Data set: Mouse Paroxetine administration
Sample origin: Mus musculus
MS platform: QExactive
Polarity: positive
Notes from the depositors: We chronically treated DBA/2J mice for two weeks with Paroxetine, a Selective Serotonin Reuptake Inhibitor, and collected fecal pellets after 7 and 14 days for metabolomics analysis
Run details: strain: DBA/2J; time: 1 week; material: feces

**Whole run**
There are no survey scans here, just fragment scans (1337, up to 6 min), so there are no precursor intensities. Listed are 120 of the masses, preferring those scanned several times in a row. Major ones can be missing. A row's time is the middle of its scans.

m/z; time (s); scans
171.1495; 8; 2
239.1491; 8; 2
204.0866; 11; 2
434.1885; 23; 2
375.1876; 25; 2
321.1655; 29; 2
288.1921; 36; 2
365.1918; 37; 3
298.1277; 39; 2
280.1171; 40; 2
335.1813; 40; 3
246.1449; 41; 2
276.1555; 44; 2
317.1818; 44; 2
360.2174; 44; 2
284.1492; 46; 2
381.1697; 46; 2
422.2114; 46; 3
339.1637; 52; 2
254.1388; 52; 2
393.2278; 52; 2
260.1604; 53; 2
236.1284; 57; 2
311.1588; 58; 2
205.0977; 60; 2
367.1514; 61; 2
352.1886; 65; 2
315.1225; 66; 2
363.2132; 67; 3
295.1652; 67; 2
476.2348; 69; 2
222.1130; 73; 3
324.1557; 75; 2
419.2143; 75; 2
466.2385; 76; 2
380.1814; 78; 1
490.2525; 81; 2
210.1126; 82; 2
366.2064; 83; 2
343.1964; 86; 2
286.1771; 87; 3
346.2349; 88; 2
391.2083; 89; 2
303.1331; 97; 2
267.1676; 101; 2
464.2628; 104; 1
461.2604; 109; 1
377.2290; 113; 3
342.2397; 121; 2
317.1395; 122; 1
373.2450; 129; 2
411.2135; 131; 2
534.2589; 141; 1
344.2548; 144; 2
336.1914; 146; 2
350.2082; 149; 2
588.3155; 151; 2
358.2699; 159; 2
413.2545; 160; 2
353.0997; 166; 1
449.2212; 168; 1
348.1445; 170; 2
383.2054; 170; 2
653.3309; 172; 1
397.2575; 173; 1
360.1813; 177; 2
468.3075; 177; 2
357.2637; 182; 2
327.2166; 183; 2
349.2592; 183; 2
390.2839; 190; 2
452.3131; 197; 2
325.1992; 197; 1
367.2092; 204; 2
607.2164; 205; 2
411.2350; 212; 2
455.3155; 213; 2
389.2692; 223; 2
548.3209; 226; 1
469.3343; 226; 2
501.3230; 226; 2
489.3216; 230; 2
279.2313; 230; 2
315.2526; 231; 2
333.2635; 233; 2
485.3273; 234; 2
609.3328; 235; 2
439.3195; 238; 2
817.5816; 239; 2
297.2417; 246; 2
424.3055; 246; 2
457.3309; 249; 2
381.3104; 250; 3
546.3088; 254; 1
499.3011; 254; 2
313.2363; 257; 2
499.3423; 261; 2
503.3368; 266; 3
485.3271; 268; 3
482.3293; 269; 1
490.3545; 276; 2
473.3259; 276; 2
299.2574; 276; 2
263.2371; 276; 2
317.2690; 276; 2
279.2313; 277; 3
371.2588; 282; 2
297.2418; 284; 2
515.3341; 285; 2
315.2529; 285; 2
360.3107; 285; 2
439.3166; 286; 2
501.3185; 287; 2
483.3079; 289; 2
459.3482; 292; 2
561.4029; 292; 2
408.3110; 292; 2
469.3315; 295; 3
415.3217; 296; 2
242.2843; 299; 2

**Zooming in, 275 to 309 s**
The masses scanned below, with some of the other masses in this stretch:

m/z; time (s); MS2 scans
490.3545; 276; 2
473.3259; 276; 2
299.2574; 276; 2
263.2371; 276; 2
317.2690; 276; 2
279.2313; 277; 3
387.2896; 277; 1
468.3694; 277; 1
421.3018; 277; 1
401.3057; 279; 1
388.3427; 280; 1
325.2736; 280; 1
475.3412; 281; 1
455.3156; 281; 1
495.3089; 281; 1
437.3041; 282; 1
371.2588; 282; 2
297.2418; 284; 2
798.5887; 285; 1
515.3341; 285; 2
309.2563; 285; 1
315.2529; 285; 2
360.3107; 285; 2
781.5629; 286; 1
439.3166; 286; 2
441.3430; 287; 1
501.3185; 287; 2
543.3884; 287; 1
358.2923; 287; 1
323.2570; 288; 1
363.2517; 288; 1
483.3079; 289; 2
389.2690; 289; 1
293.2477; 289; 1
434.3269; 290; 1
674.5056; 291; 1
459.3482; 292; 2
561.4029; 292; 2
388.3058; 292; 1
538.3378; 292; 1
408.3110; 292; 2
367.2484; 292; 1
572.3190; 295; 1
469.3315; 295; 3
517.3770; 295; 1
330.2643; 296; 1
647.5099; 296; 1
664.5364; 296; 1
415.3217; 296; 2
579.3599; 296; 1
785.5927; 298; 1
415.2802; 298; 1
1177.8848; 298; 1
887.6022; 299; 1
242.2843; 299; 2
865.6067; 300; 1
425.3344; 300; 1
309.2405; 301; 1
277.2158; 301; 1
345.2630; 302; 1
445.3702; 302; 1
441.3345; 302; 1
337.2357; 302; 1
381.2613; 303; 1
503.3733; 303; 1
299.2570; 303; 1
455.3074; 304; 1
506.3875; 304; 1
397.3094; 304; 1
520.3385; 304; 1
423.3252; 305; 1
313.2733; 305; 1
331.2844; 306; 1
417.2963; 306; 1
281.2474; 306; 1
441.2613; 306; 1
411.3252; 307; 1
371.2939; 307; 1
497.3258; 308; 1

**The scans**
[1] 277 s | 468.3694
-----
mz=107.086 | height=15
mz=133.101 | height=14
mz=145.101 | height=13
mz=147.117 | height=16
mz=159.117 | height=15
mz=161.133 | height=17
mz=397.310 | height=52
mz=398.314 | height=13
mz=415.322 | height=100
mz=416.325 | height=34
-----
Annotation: Likely trihydroxycholestanoic acid, CC(CCCC(C)C1CCC2C3C(O)CC4CC(O)CCC4(C)C3CC(O)C12C)C(=O)O (C27H46O5, [M+NH4]+). Class: Steroids and steroid derivatives.
Assigned peaks:
- 415.322 = C27H43O3+ (loss of 2 H2O + NH3)
- 397.310 = C27H41O2+
- 161.133 = C12H17+
- 159.117 = C12H15+
- 147.117 = C11H15+
- 145.101 = C11H13+
- 133.101 = C10H13+
- 107.086 = C8H11+
Ranked candidates for C27H46O5 [M+NH4]+:
- 0.75 trihydroxycholestanoic acid, CC(CCCC(C)C1CCC2C3C(O)CC4CC(O)CCC4(C)C3CC(O)C12C)C(=O)O
- 0.03 CC(CCCC(C)C1CC(O)C2C3C(O)CC4CC(O)CCC4(C)C3CCC12C)C(=O)O
- 0.22 not listed

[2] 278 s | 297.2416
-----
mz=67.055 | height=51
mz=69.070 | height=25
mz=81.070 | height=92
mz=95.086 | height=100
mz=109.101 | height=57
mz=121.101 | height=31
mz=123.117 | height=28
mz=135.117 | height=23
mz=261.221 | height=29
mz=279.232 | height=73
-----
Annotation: Composition C18H33O3+; not identified further.
Assigned peaks:
- 279.232 = C18H31O2+ (loss of H2O)
- 261.221 = C18H29O+ (loss of 2 H2O)
- 135.117 = C10H15+ (loss of C8H18O3)
- 123.117 = C9H15+ (loss of C9H18O3)
- 121.101 = C9H13+ (loss of C9H20O3)
- 109.101 = C8H13+ (loss of C10H20O3)
- 95.086 = C7H11+
- 81.070 = C6H9+
- 69.070 = C5H9+
- 67.055 = C5H7+

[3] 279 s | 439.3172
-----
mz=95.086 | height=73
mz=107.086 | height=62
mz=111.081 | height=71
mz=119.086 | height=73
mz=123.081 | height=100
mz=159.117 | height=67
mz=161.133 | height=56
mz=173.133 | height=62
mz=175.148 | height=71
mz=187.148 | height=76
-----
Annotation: Best ion formula, uncertain: C29H43O3+.
Assigned peaks:
- 187.148 = C14H19+
- 175.148 = C13H19+
- 173.133 = C13H17+
- 161.133 = C12H17+
- 159.117 = C12H15+
- 123.081 = C8H11O+
- 119.086 = C9H11+
- 111.081 = C7H11O+
- 107.086 = C8H11+
- 95.086 = C7H11+

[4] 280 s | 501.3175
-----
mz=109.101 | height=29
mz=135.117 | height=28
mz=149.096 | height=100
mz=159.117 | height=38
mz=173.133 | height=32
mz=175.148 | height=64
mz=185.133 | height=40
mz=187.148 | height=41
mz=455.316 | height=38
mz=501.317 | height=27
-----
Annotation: C30H45O6+; most likely C30H44O6 as [M+H]+. No structure assigned.
Assigned peaks:
- 501.317 = precursor
- 455.316 = C29H43O4+ (loss of CH2O2)
- 187.148 = C14H19+
- 185.133 = C14H17+
- 175.148 = C13H19+
- 173.133 = C13H17+
- 159.117 = C12H15+
- 149.096 = C10H13O+
- 135.117 = C10H15+
- 109.101 = C8H13+
Ranked candidates for C30H44O6 [M+H]+:
- 0.08 Diospyric acid a, C=C1CCC2(C(=O)O)CCC3(C)C(=CCC4C5(C)CCC(O)C(C)(C(=O)O)C5CCC43C)C2C1(C)O
- 0.04 CC1=C(C)C2C3=CCC4C5(C)CC(O)C(O)C(C)(C(=O)O)C5CCC4(C)C3(C)CCC2C(C(=O)O)C1
- 0.04 CC1CC(=O)C2(C)CCC3(C)C(=C(O)C(=O)C4C5(C)CCC(O)C(C)(C(=O)O)C5CCC43C)C2C1C
- 0.03 CC1(C)C=C2C3=CCC4C5(C)CC(O)C(O)C(C)(C(=O)O)C5CCC4(C)C3(C)CCC2(C(=O)O)CC1
- 0.81 not listed

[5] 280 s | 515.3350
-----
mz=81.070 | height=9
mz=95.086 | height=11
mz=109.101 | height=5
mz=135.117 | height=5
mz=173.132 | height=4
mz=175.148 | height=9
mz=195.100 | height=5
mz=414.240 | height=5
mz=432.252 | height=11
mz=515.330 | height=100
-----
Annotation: Low-mass fragments fit 135.117 C10H15+, 109.101 C8H13+, 95.086 C7H11+, 81.070 C6H9+. Formula: undetermined. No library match.

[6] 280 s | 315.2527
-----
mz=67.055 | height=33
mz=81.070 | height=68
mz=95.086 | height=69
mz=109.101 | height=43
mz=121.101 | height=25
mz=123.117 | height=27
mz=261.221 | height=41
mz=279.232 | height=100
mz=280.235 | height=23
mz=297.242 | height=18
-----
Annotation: C18H35O4+; most likely C18H34O4 as [M+H]+. No structure assigned.
Assigned peaks:
- 297.242 = C18H33O3+ (loss of H2O)
- 279.232 = C18H31O2+ (loss of 2 H2O)
- 261.221 = C18H29O+ (loss of 3 H2O)
- 123.117 = C9H15+ (loss of C9H20O4)
- 121.101 = C9H13+
- 109.101 = C8H13+
- 95.086 = C7H11+
- 81.070 = C6H9+
- 67.055 = C5H7+
Ranked candidates for C18H34O4 [M+H]+:
- 0.10 18-hydroxy-(9,10)-epoxy-octadecanoate, O=C(O)CCCCCCCC1OC1CCCCCCCCO
- 0.90 not listed

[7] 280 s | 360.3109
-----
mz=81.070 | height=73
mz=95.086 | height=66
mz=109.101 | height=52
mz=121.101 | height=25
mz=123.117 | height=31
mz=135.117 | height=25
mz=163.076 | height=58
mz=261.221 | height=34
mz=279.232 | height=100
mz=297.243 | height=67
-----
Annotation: C20H42NO4+; most likely C20H38O4 as [M+NH4]+. No structure assigned.
Assigned peaks:
- 297.243 = C18H33O3+
- 279.232 = C18H31O2+
- 261.221 = C18H29O+
- 135.117 = C10H15+
- 123.117 = C9H15+
- 121.101 = C9H13+
- 109.101 = C8H13+
- 95.086 = C7H11+
- 81.070 = C6H9+

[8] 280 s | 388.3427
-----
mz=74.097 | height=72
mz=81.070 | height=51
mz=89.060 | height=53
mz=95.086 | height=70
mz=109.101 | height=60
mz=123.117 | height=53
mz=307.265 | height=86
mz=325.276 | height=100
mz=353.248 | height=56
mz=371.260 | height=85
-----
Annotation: Composition C22H46NO4+; not identified further.
Assigned peaks:
- 325.276 = C20H37O3+
- 307.265 = C20H35O2+
- 123.117 = C9H15+
- 109.101 = C8H13+
- 95.086 = C7H11+
- 81.070 = C6H9+

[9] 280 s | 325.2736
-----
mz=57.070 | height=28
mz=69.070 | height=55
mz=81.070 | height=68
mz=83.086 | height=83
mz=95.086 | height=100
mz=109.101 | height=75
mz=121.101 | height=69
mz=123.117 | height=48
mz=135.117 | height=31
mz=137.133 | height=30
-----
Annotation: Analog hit: FA 16:1 | [M+H]+ | delta +70.0419 | +C4H6O. So [M+H]+ of C20H36O3. Treat the relationship as a lead only.
Assigned peaks:
- 137.133 = C10H17+ (loss of C10H20O3)
- 135.117 = C10H15+ (loss of C10H22O3)
- 123.117 = C9H15+
- 121.101 = C9H13+
- 109.101 = C8H13+
- 95.086 = C7H11+
- 83.086 = C6H11+
- 81.070 = C6H9+
- 69.070 = C5H9+
- 57.070 = C4H9+

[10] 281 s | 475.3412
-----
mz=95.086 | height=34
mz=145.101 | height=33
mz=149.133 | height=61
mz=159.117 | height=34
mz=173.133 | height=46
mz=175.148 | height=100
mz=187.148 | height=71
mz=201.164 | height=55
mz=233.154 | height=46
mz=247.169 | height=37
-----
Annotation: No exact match. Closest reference: ilexgeninA, CC1CCC2(C(=O)O)CCC3(C)C(=CCC4C5(C)CCC(O)C(C)(C(=O)O)C5CCC43C)C2C1(C)O ([M+H]+ 503.3367), shifted by -27.9949 (-CO). Formula C29H46O5, [M+H]+. The scaffold is a hypothesis.
Assigned peaks:
- 247.169 = C16H23O2+
- 201.164 = C15H21+
- 187.148 = C14H19+
- 175.148 = C13H19+
- 173.133 = C13H17+
- 159.117 = C12H15+
- 149.133 = C11H17+
- 145.101 = C11H13+
- 95.086 = C7H11+

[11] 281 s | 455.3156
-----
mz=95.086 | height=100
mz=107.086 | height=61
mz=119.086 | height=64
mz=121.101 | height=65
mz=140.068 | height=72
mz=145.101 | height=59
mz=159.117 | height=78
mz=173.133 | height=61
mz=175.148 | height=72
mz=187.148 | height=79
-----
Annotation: Composition C29H43O4+; not identified further.
Assigned peaks:
- 187.148 = C14H19+
- 175.148 = C13H19+
- 173.133 = C13H17+
- 159.117 = C12H15+
- 145.101 = C11H13+
- 121.101 = C9H13+
- 119.086 = C9H11+
- 107.086 = C8H11+
- 95.086 = C7H11+

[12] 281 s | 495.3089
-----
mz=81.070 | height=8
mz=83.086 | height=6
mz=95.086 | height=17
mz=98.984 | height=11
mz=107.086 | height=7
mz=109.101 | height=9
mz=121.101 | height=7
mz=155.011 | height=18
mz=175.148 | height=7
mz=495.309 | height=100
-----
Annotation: Comes out with scan 1, and together they fit one molecule, C27H46O5, as [M+NH4]+ there and [M+2Na-H]+ here. Going by this scan only: C29H44NaO5+; most likely C29H44O5 as [M+Na]+. No structure assigned. Another ion of the same compound would help confirm this.
Assigned peaks:
- 495.309 = precursor
- 175.148 = C13H19+
- 121.101 = C9H13+
- 109.101 = C8H13+
- 107.086 = C8H11+
- 95.086 = C7H11+
- 83.086 = C6H11+
- 81.070 = C6H9+

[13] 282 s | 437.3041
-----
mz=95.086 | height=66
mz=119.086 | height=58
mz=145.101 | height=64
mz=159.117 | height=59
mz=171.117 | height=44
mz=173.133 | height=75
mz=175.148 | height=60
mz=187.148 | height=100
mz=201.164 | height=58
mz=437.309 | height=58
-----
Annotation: Composition C29H41O3+; not identified further.
Assigned peaks:
- 437.309 = precursor
- 201.164 = C15H21+
- 187.148 = C14H19+
- 175.148 = C13H19+
- 173.133 = C13H17+
- 171.117 = C13H15+
- 159.117 = C12H15+
- 145.101 = C11H13+
- 119.086 = C9H11+
- 95.086 = C7H11+

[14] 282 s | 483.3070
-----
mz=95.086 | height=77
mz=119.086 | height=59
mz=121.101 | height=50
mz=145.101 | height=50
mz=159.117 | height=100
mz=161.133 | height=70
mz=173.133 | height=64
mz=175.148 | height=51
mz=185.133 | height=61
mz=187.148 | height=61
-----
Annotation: Appears at about the same time as scan 4, and the two masses fit one molecule, C30H44O6, as [M+H]+ there and [M+H-H2O]+ here. Without that clue: Best ion formula, uncertain: C28H44NaO5+. Another ion of the same compound would help confirm this.
Assigned peaks:
- 187.148 = C14H19+
- 185.133 = C14H17+
- 175.148 = C13H19+
- 173.133 = C13H17+
- 161.133 = C12H17+
- 159.117 = C12H15+
- 145.101 = C11H13+
- 121.101 = C9H13+
- 119.086 = C9H11+
- 95.086 = C7H11+

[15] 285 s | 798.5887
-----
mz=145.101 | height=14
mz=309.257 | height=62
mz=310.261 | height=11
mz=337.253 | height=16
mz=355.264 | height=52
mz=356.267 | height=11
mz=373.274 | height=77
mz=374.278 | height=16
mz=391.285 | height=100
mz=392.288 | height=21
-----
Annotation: [2M+NH4]+ of C24H38O4; probably 12-Ketolithocholic acid, CC(CCC(=O)O)C1CCC2C3CCC4CC(O)CCC4(C)C3CC(=O)C12C or a near isomer. Another ion of the same compound would help confirm this.
Assigned peaks:
- 391.285 = C24H39O4+
- 373.274 = C24H37O3+
- 355.264 = C24H35O2+
- 337.253 = C24H33O+
- 309.257 = C23H33+
- 145.101 = C11H13+

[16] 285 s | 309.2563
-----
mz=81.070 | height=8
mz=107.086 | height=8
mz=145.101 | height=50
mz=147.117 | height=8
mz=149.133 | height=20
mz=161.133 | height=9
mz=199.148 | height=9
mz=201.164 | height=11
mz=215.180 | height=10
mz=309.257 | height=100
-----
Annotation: Best ion formula, uncertain: C23H33+. May be an in-source fragment.
Assigned peaks:
- 309.257 = precursor
- 215.180 = C16H23+ (loss of C7H10)
- 201.164 = C15H21+ (loss of C8H12)
- 199.148 = C15H19+ (loss of C8H14)
- 161.133 = C12H17+ (loss of C11H16)
- 149.133 = C11H17+ (loss of C12H16)
- 147.117 = C11H15+ (loss of C12H18)
- 145.101 = C11H13+ (loss of C12H20)
- 107.086 = C8H11+
- 81.070 = C6H9+

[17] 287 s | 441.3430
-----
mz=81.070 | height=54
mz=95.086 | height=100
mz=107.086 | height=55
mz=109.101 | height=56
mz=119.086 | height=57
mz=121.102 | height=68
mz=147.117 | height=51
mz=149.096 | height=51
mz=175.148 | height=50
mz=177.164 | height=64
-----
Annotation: Low-mass fragments fit 147.117 C11H15+, 121.102 C9H13+, 119.086 C9H11+, 109.101 C8H13+, 107.086 C8H11+, 95.086 C7H11+, 81.070 C6H9+. Tentative formulas, best first: C23H45N4O4+ 0.21. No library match.

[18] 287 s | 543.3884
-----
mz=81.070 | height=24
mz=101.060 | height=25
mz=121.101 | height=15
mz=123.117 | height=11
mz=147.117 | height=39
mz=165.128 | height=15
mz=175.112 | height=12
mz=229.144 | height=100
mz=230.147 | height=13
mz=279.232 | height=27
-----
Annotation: C30H55O8+; most likely C30H54O8 as [M+H]+. No structure assigned.
Assigned peaks:
- 279.232 = C18H31O2+
- 229.144 = C12H21O4+
- 175.112 = C12H15O+
- 165.128 = C11H17O+
- 147.117 = C11H15+
- 123.117 = C9H15+
- 121.101 = C9H13+
- 101.060 = C5H9O2+
- 81.070 = C6H9+

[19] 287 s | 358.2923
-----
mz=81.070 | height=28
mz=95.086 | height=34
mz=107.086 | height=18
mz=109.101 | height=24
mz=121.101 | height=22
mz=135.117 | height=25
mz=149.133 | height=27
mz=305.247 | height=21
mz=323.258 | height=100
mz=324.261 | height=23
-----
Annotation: C20H40NO4+; most likely C20H36O4 as [M+NH4]+. No structure assigned. A better scan would help confirm this.
Assigned peaks:
- 323.258 = C20H35O3+ (loss of H2O + NH3)
- 305.247 = C20H33O2+ (loss of 2 H2O + NH3)
- 149.133 = C11H17+
- 135.117 = C10H15+
- 121.101 = C9H13+
- 109.101 = C8H13+
- 107.086 = C8H11+
- 95.086 = C7H11+
- 81.070 = C6H9+

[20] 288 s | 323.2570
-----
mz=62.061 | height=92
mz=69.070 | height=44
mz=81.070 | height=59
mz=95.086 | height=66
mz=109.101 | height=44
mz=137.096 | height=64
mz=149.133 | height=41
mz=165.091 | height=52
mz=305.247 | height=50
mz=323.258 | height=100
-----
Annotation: Elutes with scan 19, and together they fit one molecule, C20H36O4, as [M+NH4]+ there and [M+H-H2O]+ here. The ion is then C20H35O3+.
Assigned peaks:
- 323.258 = precursor
- 305.247 = C20H33O2+ (loss of H2O)
- 165.091 = C10H13O2+ (loss of C10H22O)
- 149.133 = C11H17+ (loss of C9H18O3)
- 137.096 = C9H13O+ (loss of C11H22O2)
- 109.101 = C8H13+
- 95.086 = C7H11+
- 81.070 = C6H9+
- 69.070 = C5H9+

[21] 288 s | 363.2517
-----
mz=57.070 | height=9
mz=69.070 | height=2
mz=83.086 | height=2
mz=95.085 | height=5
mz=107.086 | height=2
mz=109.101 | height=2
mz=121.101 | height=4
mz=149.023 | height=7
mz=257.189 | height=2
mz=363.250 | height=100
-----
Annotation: Low-mass fragments fit 109.101 C8H13+, 107.086 C8H11+, 95.085 C7H11+, 83.086 C6H11+, 69.070 C5H9+, 57.070 C4H9+. Formula: undetermined. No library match.

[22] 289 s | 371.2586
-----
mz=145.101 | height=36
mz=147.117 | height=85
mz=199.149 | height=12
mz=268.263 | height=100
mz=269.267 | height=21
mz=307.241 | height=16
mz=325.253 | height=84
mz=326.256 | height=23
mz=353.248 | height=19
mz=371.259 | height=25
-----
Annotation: Composition C24H35O3+; not identified further.
Assigned peaks:
- 371.259 = precursor
- 353.248 = C24H33O2+ (loss of H2O)
- 325.253 = C23H33O+ (loss of CH2O2)
- 307.241 = C23H31+ (loss of CH2O2 + H2O)
- 199.149 = C15H19+ (loss of C9H16O3)
- 147.117 = C11H15+
- 145.101 = C11H13+
Ranked candidates for C24H36O4 [M+H-H2O]+:
- 0.42 3,12-Diketocholanic acid, CC(CCC(=O)O)C1CCC2C3CCC4CC(=O)CCC4(C)C3CC(=O)C12C
- 0.58 not listed

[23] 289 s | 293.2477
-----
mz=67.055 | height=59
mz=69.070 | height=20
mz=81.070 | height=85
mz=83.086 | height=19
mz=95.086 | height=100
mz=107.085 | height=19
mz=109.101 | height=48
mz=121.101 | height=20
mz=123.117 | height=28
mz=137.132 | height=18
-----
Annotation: A weak lead: FA 18:3 methyl ester, C19H32O2, [M+H]+.
Assigned peaks:
- 137.132 = C10H17+ (loss of C9H16O2)
- 123.117 = C9H15+ (loss of C10H18O2)
- 121.101 = C9H13+ (loss of C10H20O2)
- 109.101 = C8H13+ (loss of C11H20O2)
- 107.085 = C8H11+ (loss of C11H22O2)
- 95.086 = C7H11+ (loss of C12H22O2)
- 83.086 = C6H11+
- 81.070 = C6H9+
- 69.070 = C5H9+
- 67.055 = C5H7+

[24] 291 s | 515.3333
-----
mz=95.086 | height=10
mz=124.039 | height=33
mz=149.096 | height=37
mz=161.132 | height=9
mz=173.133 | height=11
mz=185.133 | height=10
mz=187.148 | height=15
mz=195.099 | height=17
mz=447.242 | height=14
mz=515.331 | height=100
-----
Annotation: Low-mass fragments fit 173.133 C13H17+, 161.132 C12H17+, 95.086 C7H11+. Formula: undetermined. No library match.

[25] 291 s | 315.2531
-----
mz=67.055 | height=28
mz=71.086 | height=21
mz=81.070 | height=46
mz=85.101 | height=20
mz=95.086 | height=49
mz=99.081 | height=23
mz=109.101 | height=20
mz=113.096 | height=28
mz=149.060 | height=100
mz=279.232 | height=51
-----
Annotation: C18H35O4+; most likely C18H34O4 as [M+H]+. No structure assigned.
Assigned peaks:
- 279.232 = C18H31O2+ (loss of 2 H2O)
- 113.096 = C7H13O+
- 109.101 = C8H13+
- 99.081 = C6H11O+
- 95.086 = C7H11+
- 85.101 = C6H13+
- 81.070 = C6H9+
- 71.086 = C5H11+
- 67.055 = C5H7+

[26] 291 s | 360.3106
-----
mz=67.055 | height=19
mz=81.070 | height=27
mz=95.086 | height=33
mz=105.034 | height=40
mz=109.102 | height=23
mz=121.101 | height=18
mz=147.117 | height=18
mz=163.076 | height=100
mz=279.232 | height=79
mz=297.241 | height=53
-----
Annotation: C20H42NO4+; most likely C20H38O4 as [M+NH4]+. No structure assigned.
Assigned peaks:
- 297.241 = C18H33O3+
- 279.232 = C18H31O2+
- 147.117 = C11H15+
- 121.101 = C9H13+
- 109.102 = C8H13+
- 105.034 = C7H5O+
- 95.086 = C7H11+
- 81.070 = C6H9+
- 67.055 = C5H7+

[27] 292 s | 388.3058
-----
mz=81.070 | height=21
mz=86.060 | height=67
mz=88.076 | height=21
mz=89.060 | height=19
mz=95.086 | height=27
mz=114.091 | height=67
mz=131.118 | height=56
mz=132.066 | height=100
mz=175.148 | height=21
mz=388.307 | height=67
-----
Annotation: Best ion formula, uncertain: C21H42NO5+.
Assigned peaks:
- 388.307 = precursor
- 175.148 = C13H19+
- 132.066 = C5H10NO3+
- 114.091 = C6H12NO+
- 95.086 = C7H11+
- 88.076 = C4H10NO+
- 86.060 = C4H8NO+
- 81.070 = C6H9+

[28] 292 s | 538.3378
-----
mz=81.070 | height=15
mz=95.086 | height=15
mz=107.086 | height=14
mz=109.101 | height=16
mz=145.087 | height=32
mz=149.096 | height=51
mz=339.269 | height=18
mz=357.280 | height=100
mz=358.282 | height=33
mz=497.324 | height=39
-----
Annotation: Low-mass fragments fit 109.101 C8H13+, 107.086 C8H11+, 95.086 C7H11+, 81.070 C6H9+. Formula: undetermined. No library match.

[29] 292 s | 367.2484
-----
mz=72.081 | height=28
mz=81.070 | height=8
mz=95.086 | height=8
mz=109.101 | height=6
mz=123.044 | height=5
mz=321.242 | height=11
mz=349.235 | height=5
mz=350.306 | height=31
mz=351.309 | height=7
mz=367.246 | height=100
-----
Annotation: Composition C19H36NaO5+; not identified further.
Assigned peaks:
- 367.246 = precursor
- 349.235 = C19H34NaO4+ (loss of H2O)
- 321.242 = C18H34NaO3+ (loss of CH2O2)
- 123.044 = C7H7O2+
- 109.101 = C8H13+
- 95.086 = C7H11+
- 81.070 = C6H9+

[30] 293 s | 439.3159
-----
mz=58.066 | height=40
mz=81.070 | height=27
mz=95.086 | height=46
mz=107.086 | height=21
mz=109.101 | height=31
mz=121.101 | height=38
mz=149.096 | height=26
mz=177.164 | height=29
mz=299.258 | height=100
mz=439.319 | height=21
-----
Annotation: Low-mass fragments fit 121.101 C9H13+, 109.101 C8H13+, 107.086 C8H11+, 95.086 C7H11+, 81.070 C6H9+, 58.066 C3H8N+. Tentative formulas, best first: C24H43N2O5+ 0.44. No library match.

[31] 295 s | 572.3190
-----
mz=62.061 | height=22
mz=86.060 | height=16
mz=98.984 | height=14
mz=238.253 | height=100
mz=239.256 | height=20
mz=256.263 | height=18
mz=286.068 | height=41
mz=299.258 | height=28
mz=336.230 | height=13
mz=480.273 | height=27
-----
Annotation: Low-mass fragments fit 86.060 C4H8NO+, 62.061 C2H8NO+. Tentative formulas, best first: C25H51NO11P+ 0.14. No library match.

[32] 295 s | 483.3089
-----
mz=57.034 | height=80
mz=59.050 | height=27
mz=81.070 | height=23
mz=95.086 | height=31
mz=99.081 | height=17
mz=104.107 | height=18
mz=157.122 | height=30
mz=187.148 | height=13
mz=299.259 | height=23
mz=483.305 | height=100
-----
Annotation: This mass peaks at the same time as that of scan 4, and the two masses fit one molecule, C30H44O6, as [M+H]+ there and [M+H-H2O]+ here. From this scan alone: Low-mass fragments fit 104.107 C5H14NO+, 95.086 C7H11+, 81.070 C6H9+, 59.050 C3H7O+, 57.034 C3H5O+. Possible markers: 104.107 (choline). Formula: undetermined. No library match.

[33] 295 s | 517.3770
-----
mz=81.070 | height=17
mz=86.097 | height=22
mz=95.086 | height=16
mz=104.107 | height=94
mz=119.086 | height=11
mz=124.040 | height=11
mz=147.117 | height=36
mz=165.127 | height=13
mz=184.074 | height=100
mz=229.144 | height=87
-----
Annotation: Low-mass fragments fit 147.117 C11H15+, 119.086 C9H11+, 104.107 C5H14NO+, 95.086 C7H11+, 86.097 C5H12N+, 81.070 C6H9+. Possible markers: 104.107 (choline). Formula: undetermined. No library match.

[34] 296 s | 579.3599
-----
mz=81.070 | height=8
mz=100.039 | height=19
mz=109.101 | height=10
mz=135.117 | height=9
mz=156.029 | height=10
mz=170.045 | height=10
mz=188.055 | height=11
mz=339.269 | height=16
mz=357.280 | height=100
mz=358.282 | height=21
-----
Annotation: Low-mass fragments fit 135.117 C10H15+, 109.101 C8H13+, 100.039 C4H6NO2+, 81.070 C6H9+. Formula: undetermined. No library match.

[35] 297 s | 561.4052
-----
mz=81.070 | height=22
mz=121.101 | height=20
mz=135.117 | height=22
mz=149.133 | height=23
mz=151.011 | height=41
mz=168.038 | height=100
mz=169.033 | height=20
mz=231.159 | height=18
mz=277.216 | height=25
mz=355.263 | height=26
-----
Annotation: Low-mass fragments fit 149.133 C11H17+, 135.117 C10H15+, 121.101 C9H13+, 81.070 C6H9+. Formula: undetermined. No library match.

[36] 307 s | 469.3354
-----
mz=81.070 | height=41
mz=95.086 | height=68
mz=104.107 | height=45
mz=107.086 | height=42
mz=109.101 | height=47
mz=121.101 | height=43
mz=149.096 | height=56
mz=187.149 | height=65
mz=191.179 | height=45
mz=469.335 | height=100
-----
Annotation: Low-mass fragments fit 121.101 C9H13+, 109.101 C8H13+, 107.086 C8H11+, 104.107 C5H14NO+, 95.086 C7H11+, 81.070 C6H9+. Possible markers: 104.107 (choline). Formula: undetermined. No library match.

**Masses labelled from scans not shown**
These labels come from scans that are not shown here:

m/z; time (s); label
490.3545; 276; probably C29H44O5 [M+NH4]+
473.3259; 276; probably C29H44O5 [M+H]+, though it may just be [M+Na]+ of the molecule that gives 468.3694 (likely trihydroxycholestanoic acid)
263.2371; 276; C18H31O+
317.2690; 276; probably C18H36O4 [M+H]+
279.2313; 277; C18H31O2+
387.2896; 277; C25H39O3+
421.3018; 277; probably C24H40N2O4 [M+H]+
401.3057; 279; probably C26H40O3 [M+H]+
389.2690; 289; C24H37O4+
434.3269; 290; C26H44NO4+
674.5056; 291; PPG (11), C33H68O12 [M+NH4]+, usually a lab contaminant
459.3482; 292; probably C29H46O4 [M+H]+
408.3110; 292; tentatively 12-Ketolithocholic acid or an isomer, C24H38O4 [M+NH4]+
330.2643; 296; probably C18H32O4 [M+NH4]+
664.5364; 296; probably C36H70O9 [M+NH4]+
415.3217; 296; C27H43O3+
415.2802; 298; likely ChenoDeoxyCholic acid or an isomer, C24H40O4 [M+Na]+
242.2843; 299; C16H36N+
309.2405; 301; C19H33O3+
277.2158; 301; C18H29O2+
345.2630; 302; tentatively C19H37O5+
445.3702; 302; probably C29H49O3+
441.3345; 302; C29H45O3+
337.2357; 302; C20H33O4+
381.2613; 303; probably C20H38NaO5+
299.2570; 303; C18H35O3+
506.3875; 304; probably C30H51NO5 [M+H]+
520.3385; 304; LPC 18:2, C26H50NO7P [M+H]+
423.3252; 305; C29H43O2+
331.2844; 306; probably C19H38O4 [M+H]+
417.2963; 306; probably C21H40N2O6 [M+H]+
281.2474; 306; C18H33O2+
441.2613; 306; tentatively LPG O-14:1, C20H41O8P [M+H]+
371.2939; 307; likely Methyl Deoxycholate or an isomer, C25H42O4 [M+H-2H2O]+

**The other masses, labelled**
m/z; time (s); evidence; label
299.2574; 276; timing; probably [M+H-H2O]+ of the molecule that gives 317.2690 (C18H36O4)
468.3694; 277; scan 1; likely trihydroxycholestanoic acid, C27H46O5 [M+NH4]+
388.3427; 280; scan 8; C22H46NO4+
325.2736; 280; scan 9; probably C20H36O3 [M+H]+
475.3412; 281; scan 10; probably C29H46O5 [M+H]+
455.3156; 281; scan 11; C29H43O4+
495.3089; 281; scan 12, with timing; probably C29H44O5 [M+Na]+, though it may just be [M+2Na-H]+ of the molecule that gives 468.3694 (likely trihydroxycholestanoic acid)
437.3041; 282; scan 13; C29H41O3+
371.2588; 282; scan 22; C24H35O3+
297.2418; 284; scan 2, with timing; probably [M+H-H2O]+ of the molecule that gives 315.2529 (C18H34O4)
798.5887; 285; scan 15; likely 12-Ketolithocholic acid or an isomer, C24H38O4 [2M+NH4]+
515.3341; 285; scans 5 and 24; unassigned
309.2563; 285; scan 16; tentatively C23H33+
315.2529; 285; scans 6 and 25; probably C18H34O4 [M+H]+
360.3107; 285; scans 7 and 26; probably C20H38O4 [M+NH4]+
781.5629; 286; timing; probably [2M+H]+ of the molecule that gives 798.5887 (likely 12-Ketolithocholic acid or an isomer)
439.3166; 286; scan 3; tentatively C29H43O3+
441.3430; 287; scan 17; unassigned
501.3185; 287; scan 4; probably C30H44O6 [M+H]+
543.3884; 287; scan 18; probably C30H54O8 [M+H]+
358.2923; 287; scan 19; probably C20H36O4 [M+NH4]+
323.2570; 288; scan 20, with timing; probably [M+H-H2O]+ of the molecule that gives 358.2923 (C20H36O4)
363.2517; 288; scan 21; unassigned
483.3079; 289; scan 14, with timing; tentatively C28H44NaO5+, though it may just be [M+H-H2O]+ of the molecule that gives 501.3185 (C30H44O6)
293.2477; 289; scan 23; tentatively FA 18:3 methyl ester, C19H32O2 [M+H]+
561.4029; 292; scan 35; unassigned
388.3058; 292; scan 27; tentatively C21H42NO5+
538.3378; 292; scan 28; unassigned
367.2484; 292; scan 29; C19H36NaO5+
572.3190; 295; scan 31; unassigned
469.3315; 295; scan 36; unassigned
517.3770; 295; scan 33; unassigned
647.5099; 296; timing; probably [M+H]+ of the molecule that gives 664.5364 (C36H70O9)
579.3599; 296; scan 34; unassigned
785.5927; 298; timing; probably [2M+H]+ of the molecule that gives 415.2802 (likely ChenoDeoxyCholic acid or an isomer)
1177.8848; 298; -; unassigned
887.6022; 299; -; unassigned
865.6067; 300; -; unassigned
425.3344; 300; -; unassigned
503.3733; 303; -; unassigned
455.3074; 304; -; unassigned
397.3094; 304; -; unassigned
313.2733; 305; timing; probably [M+H-H2O]+ of the molecule that gives 331.2844 (C19H38O4)
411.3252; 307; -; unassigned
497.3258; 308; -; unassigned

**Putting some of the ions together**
- At 276 s, 2 masses probably come from one molecule, C18H36O4: 317.2690 [M+H]+ and 299.2574 [M+H-H2O]+.
- At 285 s, 2 masses probably come from one molecule, likely 12-Ketolithocholic acid or an isomer (C24H38O4): 798.5887 [2M+NH4]+ and 781.5629 [2M+H]+.
- At 285 s, 2 masses probably come from one molecule, C18H34O4: 315.2529 [M+H]+ and 297.2418 [M+H-H2O]+.
- At 287 s, 2 masses probably come from one molecule, C20H36O4: 358.2923 [M+NH4]+ and 323.2570 [M+H-H2O]+.
- At 296 s, 2 masses probably come from one molecule, C36H70O9: 664.5364 [M+NH4]+ and 647.5099 [M+H]+.
- At 298 s, 2 masses probably come from one molecule, likely ChenoDeoxyCholic acid or an isomer (C24H40O4): 415.2802 [M+Na]+ and 785.5927 [2M+H]+.
- At 306 s, 2 masses probably come from one molecule, C19H38O4: 331.2844 [M+H]+ and 313.2733 [M+H-H2O]+.